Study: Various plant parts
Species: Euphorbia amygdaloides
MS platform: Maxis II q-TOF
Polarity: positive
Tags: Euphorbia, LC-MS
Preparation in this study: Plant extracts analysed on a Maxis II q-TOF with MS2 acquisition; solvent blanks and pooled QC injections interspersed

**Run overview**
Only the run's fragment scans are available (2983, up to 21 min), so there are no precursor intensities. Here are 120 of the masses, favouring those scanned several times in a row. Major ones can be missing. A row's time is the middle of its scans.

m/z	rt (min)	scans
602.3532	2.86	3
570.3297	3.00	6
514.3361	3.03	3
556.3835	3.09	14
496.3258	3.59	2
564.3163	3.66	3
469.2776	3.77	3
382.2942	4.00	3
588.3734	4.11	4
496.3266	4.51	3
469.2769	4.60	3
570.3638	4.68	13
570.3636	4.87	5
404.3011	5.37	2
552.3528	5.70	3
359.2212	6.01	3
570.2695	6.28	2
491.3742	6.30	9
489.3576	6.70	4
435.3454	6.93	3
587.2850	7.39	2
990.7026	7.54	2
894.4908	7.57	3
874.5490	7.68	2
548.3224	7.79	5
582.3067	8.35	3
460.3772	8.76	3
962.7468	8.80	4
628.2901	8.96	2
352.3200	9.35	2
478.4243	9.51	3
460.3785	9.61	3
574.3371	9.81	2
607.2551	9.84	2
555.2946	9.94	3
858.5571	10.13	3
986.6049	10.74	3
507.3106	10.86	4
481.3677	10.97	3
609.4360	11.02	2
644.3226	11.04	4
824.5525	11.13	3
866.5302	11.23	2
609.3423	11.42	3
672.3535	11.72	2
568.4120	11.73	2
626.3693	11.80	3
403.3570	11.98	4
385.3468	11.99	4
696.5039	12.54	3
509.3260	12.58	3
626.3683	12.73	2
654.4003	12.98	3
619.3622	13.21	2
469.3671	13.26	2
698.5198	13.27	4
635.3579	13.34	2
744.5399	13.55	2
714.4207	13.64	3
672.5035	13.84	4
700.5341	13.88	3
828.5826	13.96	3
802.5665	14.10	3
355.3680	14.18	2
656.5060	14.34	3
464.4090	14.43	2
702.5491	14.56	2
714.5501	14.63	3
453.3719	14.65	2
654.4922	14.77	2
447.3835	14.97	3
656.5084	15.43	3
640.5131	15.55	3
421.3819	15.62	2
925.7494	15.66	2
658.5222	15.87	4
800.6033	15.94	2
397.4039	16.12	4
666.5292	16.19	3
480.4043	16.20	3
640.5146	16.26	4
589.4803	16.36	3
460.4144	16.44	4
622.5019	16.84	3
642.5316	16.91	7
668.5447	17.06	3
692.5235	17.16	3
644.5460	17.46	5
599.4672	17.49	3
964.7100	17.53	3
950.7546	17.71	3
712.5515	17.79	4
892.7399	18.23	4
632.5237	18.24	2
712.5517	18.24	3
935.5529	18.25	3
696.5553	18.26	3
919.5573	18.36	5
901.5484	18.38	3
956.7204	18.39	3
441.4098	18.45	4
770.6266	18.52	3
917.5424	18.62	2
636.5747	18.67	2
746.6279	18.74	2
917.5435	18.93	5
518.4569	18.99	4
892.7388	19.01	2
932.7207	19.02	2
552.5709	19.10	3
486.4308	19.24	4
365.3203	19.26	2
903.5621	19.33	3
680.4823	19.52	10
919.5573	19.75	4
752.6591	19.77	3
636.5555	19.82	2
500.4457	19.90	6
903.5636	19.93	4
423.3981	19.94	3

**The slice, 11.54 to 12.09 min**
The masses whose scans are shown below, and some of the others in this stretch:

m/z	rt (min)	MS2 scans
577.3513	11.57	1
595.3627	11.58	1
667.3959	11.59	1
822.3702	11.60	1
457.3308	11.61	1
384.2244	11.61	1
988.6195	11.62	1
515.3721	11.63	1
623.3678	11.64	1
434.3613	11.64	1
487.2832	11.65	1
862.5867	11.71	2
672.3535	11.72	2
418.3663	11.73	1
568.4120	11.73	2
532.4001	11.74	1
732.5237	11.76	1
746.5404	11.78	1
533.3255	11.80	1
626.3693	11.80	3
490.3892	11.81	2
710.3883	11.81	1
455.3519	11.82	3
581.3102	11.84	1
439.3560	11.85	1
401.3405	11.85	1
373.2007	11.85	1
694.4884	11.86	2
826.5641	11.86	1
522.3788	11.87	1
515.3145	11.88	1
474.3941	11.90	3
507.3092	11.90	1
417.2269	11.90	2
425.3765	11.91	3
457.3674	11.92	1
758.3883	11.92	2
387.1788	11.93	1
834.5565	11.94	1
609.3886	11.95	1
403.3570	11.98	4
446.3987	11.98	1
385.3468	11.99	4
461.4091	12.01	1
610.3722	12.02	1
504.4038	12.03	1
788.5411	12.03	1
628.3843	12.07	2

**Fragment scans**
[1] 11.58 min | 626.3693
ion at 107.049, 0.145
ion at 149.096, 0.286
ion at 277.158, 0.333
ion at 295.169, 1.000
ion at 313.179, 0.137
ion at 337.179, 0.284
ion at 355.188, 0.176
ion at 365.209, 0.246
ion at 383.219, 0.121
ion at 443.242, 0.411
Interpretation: Likely formula C36H48O8 ([M+NH4]+, ion C36H52NO8+).
Fragment ions:
  107.049 C7H7O+
  149.096 C10H13O+
  277.158 C20H21O+
  295.169 C20H23O2+
  313.179 C20H25O3+
  337.179 C22H25O3+
  355.188 C22H27O4+
  365.209 C24H29O3+
  383.219 C24H31O4+
  443.242 C26H35O6+

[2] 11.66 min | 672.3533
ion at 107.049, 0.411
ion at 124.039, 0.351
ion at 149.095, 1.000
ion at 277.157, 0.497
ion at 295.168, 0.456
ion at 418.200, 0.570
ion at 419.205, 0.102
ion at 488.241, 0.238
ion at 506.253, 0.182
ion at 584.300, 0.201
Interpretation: Tentative composition C40H50NO8+. A better scan would help confirm this.
Fragment ions:
  107.049 C7H7O+
  149.095 C10H13O+
  277.157 C20H21O+
  295.168 C20H23O2+
  418.200 C26H28NO4+
  488.241 C30H34NO5+
  506.253 C30H36NO6+
  584.300 C36H42NO6+ (C4H8O2 lost)

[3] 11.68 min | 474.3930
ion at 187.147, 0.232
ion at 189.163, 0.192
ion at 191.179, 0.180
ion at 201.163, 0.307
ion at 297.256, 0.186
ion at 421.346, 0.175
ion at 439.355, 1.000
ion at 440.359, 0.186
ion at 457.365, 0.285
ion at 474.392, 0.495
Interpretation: Likely formula C30H48O3 ([M+NH4]+, ion C30H52NO3+).
Fragment ions:
  187.147 C14H19+
  189.163 C14H21+
  201.163 C15H21+
  297.256 C22H33+
  421.346 C30H45O+ (2 H2O + NH3 lost)
  439.355 C30H47O2+ (H2O + NH3 lost)
  457.365 C30H49O3+ (NH3 lost)
  474.392 precursor

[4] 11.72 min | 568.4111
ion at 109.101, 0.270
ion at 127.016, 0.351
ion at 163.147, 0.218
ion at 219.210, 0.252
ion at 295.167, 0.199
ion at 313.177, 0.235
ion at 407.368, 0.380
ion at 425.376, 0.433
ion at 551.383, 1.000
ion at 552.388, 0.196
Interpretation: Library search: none. Formula: undetermined. Precursor loses NH3 to 551.383. By mass alone: 163.147 C12H19+, 109.101 C8H13+.

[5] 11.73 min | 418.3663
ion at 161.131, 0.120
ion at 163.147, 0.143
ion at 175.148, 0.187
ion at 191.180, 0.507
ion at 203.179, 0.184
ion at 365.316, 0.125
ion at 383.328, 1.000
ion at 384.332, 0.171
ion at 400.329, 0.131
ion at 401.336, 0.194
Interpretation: Tentative composition C27H48NO2+. This ion alone may not settle the call.
Fragment ions:
  163.147 C12H19+
  175.148 C13H19+
  383.328 C27H43O+ (H2O + NH3 lost)

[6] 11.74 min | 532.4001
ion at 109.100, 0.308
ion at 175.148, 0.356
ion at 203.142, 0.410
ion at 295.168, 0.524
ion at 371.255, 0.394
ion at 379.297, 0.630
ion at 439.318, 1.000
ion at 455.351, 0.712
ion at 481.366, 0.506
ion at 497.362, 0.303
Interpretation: Likely formula C32H50O5 ([M+NH4]+, ion C32H54NO5+).
Fragment ions:
  109.100 C8H13+
  203.142 C14H19O+
  371.255 C24H35O3+
  439.318 C29H43O3+
  455.351 C30H47O3+ (C2H7NO2 lost)
  497.362 C32H49O4+ (H2O + NH3 lost)

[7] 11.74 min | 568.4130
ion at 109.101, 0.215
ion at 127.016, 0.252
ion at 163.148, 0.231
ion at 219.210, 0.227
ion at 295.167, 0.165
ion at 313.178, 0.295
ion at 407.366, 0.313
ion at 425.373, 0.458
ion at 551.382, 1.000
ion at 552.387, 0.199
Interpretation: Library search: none. Formula: undetermined. By mass alone: 163.148 C12H19+, 109.101 C8H13+.

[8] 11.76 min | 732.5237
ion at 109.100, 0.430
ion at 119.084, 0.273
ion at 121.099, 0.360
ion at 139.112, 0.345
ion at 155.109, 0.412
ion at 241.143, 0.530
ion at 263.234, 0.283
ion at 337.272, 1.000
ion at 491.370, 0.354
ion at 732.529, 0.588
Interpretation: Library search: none. Formula: undetermined. By mass alone: 109.100 C8H13+.

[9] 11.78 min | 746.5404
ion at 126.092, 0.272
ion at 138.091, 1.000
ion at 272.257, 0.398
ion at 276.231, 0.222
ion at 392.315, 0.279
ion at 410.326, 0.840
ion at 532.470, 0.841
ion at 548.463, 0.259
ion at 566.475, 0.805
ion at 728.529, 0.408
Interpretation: A weak lead: HexCer 34:2;O5, C40H75NO11, [M+H]+.
Fragment ions:
  126.092 C7H12NO+
  138.091 C8H12NO+
  272.257 C16H34NO2+
  276.231 C18H30NO+
  392.315 C24H42NO3+
  410.326 C24H44NO4+
  532.470 C34H62NO3+
  548.463 C34H62NO4+
  566.475 C34H64NO5+
  728.529 C40H74NO10+ (H2O lost)

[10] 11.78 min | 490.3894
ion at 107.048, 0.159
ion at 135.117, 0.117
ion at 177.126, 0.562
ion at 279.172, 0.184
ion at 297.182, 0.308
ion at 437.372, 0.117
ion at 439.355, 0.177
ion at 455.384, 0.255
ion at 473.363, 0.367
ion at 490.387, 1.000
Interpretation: Tentative composition C30H52NO4+.

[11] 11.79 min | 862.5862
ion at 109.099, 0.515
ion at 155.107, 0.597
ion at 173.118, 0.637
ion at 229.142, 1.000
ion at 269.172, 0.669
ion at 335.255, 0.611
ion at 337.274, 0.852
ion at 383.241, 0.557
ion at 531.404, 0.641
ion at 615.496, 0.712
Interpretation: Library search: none. Formula: undetermined.

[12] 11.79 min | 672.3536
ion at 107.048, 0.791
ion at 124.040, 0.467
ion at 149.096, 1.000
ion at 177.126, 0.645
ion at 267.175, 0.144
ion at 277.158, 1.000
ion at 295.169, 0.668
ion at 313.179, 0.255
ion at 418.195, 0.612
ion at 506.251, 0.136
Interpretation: Ion formula C40H50NO8+; adduct and structure open. A better scan would help confirm this.
Fragment ions:
  107.048 C7H7O+
  149.096 C10H13O+
  177.126 C12H17O+
  277.158 C20H21O+
  295.169 C20H23O2+
  313.179 C20H25O3+
  418.195 C23H30O7+•
  506.251 C30H36NO6+

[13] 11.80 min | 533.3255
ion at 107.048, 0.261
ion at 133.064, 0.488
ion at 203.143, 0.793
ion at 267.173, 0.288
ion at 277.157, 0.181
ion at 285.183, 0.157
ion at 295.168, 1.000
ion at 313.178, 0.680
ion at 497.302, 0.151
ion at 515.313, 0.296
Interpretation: Ion formula C34H45O5+; adduct and structure open.
Fragment ions:
  107.048 C7H7O+
  133.064 C9H9O+
  203.143 C14H19O+
  267.173 C19H23O+
  277.157 C20H21O+
  285.183 C19H25O2+
  295.168 C20H23O2+
  313.178 C20H25O3+
  497.302 C34H41O3+ (2 H2O lost)
  515.313 C34H43O4+ (H2O lost)

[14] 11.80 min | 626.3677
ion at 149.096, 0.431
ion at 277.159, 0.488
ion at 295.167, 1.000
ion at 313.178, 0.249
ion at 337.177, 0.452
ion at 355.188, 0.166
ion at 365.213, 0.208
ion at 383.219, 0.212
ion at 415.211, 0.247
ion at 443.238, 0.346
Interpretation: Likely formula C36H48O8 ([M+NH4]+, ion C36H52NO8+). Class: Prenol lipids.
Fragment ions:
  149.096 C10H13O+
  295.167 C20H23O2+
  313.178 C20H25O3+
  337.177 C22H25O3+
  355.188 C22H27O4+
  383.219 C24H31O4+
  415.211 C24H31O6+

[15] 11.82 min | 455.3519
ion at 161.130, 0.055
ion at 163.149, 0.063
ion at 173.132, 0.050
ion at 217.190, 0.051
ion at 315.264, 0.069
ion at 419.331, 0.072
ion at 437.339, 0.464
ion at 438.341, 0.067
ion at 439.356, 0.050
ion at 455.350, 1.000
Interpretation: Ion formula C30H47O3+; adduct and structure open. A better scan would help confirm this.
Fragment ions:
  173.132 C13H17+
  437.339 C30H45O2+ (H2O lost)
  455.350 precursor
Possible structures (probability):
  Mangiferonic acid, CC(=CCCC(C)C1CCC2(C)C3CCC4C(C)(C)C(=O)CCC45CC35CCC12C)C(=O)O as [M+H]+ (0.04)
  CC(=CCCC(C)C1CCC2(C)C3CCC4C(C)(C)C(=O)CCC4(C)C3=CCC12C)C(=O)O as [M+H]+ (0.03)
  3,4-Secocucurbita-4,24-diene-3,26-dioic acid, CC(=CCCC(C)C1CCC2(C)C3CCC(=C(C)C)C(CCC(=O)O)C3(C)CCC12C)C(=O)O as [M+H-H2O]+ (0.03)
  CC1C(=O)CC(=O)C2C1(C)CCC1C2(C)CCC2(C)C3CC(C)(C)CCC3(C)CCC12C=O as [M+H]+ (0.03)
  something else (0.87)

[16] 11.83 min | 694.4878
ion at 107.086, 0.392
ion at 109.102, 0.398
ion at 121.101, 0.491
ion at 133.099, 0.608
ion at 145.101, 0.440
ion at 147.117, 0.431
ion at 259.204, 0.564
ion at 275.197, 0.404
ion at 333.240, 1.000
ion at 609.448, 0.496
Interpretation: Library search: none. Formula: undetermined. By mass alone: 145.101 C11H13+.

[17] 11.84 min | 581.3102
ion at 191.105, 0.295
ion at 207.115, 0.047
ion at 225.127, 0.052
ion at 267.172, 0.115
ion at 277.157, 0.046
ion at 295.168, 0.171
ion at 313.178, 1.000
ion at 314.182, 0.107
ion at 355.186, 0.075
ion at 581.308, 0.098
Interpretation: Likely formula C34H44O8 ([M+H]+, ion C34H45O8+).
Fragment ions:
  191.105 C12H15O2+
  207.115 C16H15+
  225.127 C16H17O+
  267.172 C19H23O+
  277.157 C20H21O+
  295.168 C20H23O2+
  313.178 C20H25O3+
  581.308 precursor

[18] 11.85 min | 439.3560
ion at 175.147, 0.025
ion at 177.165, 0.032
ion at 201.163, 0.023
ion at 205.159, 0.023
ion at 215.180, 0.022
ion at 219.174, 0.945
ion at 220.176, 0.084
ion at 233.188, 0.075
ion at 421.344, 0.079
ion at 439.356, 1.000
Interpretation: Likely formula C30H46O2 ([M+H]+, ion C30H47O2+).
Fragment ions:
  219.174 C15H23O+
  233.188 C16H25O+
  421.344 C30H45O+ (H2O lost)
  439.356 precursor

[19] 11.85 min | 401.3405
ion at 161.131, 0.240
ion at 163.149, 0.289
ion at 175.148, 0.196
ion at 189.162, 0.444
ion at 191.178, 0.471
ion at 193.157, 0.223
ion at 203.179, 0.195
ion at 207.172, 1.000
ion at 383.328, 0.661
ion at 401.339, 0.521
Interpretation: Likely formula C27H44O2 ([M+H]+, ion C27H45O2+).
Fragment ions:
  175.148 C13H19+
  189.162 C14H21+
  191.178 C14H23+
  193.157 C13H21O+
  207.172 C14H23O+
  383.328 C27H43O+ (H2O lost)
  401.339 precursor
Possible structures for C27H44O2 [M+H]+ (probability):
  CC1(C)C(O)CCC2(C)C1CCC1(C)C2CCC2C1(C)CCC1(C)CCC3OC321 (0.10)
  CC12CCC(=O)C1C1CCC3C4(C)CCC(O)C(C)(C)C4CCC3(C)C1(C)CC2 (0.09)
  something else (0.81)

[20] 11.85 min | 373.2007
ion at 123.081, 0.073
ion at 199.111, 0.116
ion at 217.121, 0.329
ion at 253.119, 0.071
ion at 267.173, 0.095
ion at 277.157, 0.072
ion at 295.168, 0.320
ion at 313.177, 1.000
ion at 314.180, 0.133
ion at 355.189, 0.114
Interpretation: Likely formula C22H28O5 ([M+H]+, ion C22H29O5+).
Fragment ions:
  199.111 C14H15O+
  217.121 C14H17O2+
  267.173 C19H23O+
  277.157 C20H21O+
  295.168 C20H23O2+ (C2H6O3 lost)
  313.177 C20H25O3+ (C2H4O2 lost)
  355.189 C22H27O4+ (H2O lost)

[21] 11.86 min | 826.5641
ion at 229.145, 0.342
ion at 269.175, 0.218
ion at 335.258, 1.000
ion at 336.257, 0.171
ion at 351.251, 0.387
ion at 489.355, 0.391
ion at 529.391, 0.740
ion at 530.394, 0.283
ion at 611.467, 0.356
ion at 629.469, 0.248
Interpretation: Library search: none. Formula: undetermined.

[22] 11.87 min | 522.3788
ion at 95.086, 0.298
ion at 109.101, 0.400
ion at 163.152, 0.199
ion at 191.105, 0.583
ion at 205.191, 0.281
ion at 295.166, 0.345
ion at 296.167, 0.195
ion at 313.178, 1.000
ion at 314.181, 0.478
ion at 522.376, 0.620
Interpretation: Tentative composition C30H52NO6+. Some main peaks are unassigned, so the spectrum may be mixed.

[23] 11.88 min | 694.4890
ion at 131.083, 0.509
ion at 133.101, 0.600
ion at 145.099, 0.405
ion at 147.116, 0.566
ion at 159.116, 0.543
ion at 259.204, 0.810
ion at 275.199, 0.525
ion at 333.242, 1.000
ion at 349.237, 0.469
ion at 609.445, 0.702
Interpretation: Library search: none. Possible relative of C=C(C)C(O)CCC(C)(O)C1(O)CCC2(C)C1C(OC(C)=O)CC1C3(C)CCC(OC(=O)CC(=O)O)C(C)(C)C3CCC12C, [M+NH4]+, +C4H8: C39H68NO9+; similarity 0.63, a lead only. Formula candidates: C39H68NO9+, score 0.47. By mass alone: 159.116 C12H15+, 147.116 C11H15+.

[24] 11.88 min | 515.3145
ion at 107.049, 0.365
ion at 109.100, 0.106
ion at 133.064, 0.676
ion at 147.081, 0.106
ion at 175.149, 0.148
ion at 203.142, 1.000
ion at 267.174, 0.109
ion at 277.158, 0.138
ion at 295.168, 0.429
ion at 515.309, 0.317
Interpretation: Tentative composition C34H43O4+. This ion alone may not settle the call.
Fragment ions:
  107.049 C7H7O+
  109.100 C8H13+
  133.064 C9H9O+
  147.081 C10H11O+
  203.142 C14H19O+
  277.158 C20H21O+
  295.168 C20H23O2+
  515.309 precursor

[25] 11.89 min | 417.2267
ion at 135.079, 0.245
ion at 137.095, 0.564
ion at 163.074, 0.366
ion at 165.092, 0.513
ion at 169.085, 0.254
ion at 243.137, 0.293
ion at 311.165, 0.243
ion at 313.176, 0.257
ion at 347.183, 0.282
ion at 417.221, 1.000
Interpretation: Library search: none. Formula: undetermined. By mass alone: 169.085 C9H13O3+, 137.095 C9H13O+.

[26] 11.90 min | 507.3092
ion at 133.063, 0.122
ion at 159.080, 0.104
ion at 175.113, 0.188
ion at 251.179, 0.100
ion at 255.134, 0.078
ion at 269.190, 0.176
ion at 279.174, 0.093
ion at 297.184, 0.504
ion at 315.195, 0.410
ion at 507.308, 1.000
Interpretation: Tentative composition C32H43O5+. A better scan would help confirm this.
Fragment ions:
  133.063 C9H9O+
  159.080 C11H11O+
  269.190 C19H25O+
  279.174 C20H23O+
  297.184 C20H25O2+
  315.195 C20H27O3+
  507.308 precursor

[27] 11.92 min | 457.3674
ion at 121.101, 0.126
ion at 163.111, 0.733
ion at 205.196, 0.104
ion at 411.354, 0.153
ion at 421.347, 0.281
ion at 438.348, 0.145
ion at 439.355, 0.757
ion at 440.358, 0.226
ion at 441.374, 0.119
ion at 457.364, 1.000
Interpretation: Ion formula C30H49O3+; adduct and structure open.
Fragment ions:
  163.111 C11H15O+
  438.348 C30H46O2+•
  439.355 C30H47O2+ (H2O lost)
  457.364 precursor

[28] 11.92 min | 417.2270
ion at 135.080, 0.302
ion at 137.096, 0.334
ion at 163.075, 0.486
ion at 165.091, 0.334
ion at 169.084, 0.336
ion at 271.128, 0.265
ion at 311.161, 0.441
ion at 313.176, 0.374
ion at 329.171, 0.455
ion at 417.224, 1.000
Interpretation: Tentative composition C24H33O6+. This spectrum alone may not be enough to confirm it.

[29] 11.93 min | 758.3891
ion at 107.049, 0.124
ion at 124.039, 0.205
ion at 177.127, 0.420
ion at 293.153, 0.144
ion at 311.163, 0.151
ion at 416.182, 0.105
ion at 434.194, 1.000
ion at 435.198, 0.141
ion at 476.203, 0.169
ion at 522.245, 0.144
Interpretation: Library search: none. Formula: undetermined. By mass alone: 124.039 C6H6NO2+, 107.049 C7H7O+.

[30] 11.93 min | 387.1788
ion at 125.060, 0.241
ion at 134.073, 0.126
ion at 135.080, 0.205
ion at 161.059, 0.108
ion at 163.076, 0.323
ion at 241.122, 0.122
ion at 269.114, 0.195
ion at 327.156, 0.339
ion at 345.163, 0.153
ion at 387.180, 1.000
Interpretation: Tentative composition C22H27O6+.

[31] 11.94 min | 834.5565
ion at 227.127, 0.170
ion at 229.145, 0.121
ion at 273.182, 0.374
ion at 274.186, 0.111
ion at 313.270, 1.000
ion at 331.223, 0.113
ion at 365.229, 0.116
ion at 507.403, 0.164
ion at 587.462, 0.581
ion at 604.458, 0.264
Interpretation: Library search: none. Formula: undetermined.

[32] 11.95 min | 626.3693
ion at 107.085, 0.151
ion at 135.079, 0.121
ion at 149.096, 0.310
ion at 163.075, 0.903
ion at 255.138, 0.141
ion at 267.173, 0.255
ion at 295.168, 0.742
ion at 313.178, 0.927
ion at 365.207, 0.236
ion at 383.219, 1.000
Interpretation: Likely formula C36H48O8 ([M+NH4]+, ion C36H52NO8+). A better scan would help confirm this.
Fragment ions:
  107.085 C8H11+
  135.079 C9H11O+
  149.096 C10H13O+
  163.075 C10H11O2+
  255.138 C17H19O2+
  267.173 C19H23O+
  295.168 C20H23O2+
  313.178 C20H25O3+
  383.219 C24H31O4+

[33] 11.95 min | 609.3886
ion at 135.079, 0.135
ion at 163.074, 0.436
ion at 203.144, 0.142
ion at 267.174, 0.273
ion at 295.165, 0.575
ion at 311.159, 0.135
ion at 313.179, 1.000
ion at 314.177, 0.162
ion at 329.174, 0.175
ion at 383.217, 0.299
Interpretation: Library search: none. Formula: undetermined.

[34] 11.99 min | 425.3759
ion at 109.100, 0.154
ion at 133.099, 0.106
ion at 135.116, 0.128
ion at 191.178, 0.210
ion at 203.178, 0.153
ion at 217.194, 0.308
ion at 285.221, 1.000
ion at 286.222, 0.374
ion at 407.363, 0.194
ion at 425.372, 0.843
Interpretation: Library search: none. Formula: undetermined. Precursor loses H2O to 407.363. By mass alone: 135.116 C10H15+, 109.100 C8H13+.

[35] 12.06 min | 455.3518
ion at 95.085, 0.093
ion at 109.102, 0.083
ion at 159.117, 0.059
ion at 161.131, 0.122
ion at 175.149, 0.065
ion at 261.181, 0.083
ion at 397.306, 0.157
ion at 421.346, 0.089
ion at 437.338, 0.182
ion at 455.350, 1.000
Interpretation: Ion formula C30H47O3+; adduct and structure open.

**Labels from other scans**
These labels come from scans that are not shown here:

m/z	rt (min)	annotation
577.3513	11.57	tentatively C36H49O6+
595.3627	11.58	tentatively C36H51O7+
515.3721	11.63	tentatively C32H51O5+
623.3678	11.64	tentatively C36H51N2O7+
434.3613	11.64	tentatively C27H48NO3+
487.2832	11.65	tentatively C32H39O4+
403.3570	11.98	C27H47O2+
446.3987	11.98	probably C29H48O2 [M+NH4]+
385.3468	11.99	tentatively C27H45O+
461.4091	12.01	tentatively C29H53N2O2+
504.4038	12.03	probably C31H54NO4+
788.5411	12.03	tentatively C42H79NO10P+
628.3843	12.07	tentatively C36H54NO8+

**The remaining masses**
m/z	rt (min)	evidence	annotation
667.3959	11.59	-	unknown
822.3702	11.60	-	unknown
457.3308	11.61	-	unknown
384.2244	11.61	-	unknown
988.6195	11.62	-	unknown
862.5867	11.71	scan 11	unknown
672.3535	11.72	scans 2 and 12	tentatively C40H50NO8+
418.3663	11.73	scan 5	tentatively C27H48NO2+
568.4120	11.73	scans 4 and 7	unknown
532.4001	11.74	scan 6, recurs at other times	probably C32H50O5 [M+NH4]+ (perhaps background, or a peak's tail)
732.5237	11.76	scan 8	unknown
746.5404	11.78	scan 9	tentatively HexCer 34:2;O5, C40H75NO11 [M+H]+
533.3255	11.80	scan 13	C34H45O5+
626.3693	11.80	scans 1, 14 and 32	probably C36H48O8 [M+NH4]+
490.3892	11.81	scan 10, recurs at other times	tentatively C30H52NO4+ (perhaps background, or a peak's tail)
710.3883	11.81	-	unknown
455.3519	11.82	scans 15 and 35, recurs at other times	probably C30H47O3+ (perhaps background, or a peak's tail)
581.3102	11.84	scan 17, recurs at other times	probably C34H44O8 [M+H]+ (perhaps background, or a peak's tail)
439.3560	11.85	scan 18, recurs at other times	probably C30H46O2 [M+H]+ (perhaps background, or a peak's tail)
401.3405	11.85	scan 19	probably C27H44O2 [M+H]+
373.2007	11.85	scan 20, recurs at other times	probably C22H28O5 [M+H]+ (perhaps background, or a peak's tail)
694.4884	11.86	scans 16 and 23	unknown
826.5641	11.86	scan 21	unknown
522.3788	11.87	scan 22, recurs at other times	tentatively C30H52NO6+ (the spectrum may be mixed) (perhaps background, or a peak's tail)
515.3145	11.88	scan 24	tentatively C34H43O4+
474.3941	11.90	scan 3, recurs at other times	probably C30H48O3 [M+NH4]+ (perhaps background, or a peak's tail)
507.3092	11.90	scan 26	tentatively C32H43O5+
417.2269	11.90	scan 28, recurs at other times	tentatively C24H33O6+ (perhaps background, or a peak's tail)
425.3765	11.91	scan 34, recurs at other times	unknown (perhaps background, or a peak's tail)
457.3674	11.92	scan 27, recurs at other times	C30H49O3+ (perhaps background, or a peak's tail)
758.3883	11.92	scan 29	unknown
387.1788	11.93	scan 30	tentatively C22H27O6+
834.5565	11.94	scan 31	unknown
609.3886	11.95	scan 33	unknown
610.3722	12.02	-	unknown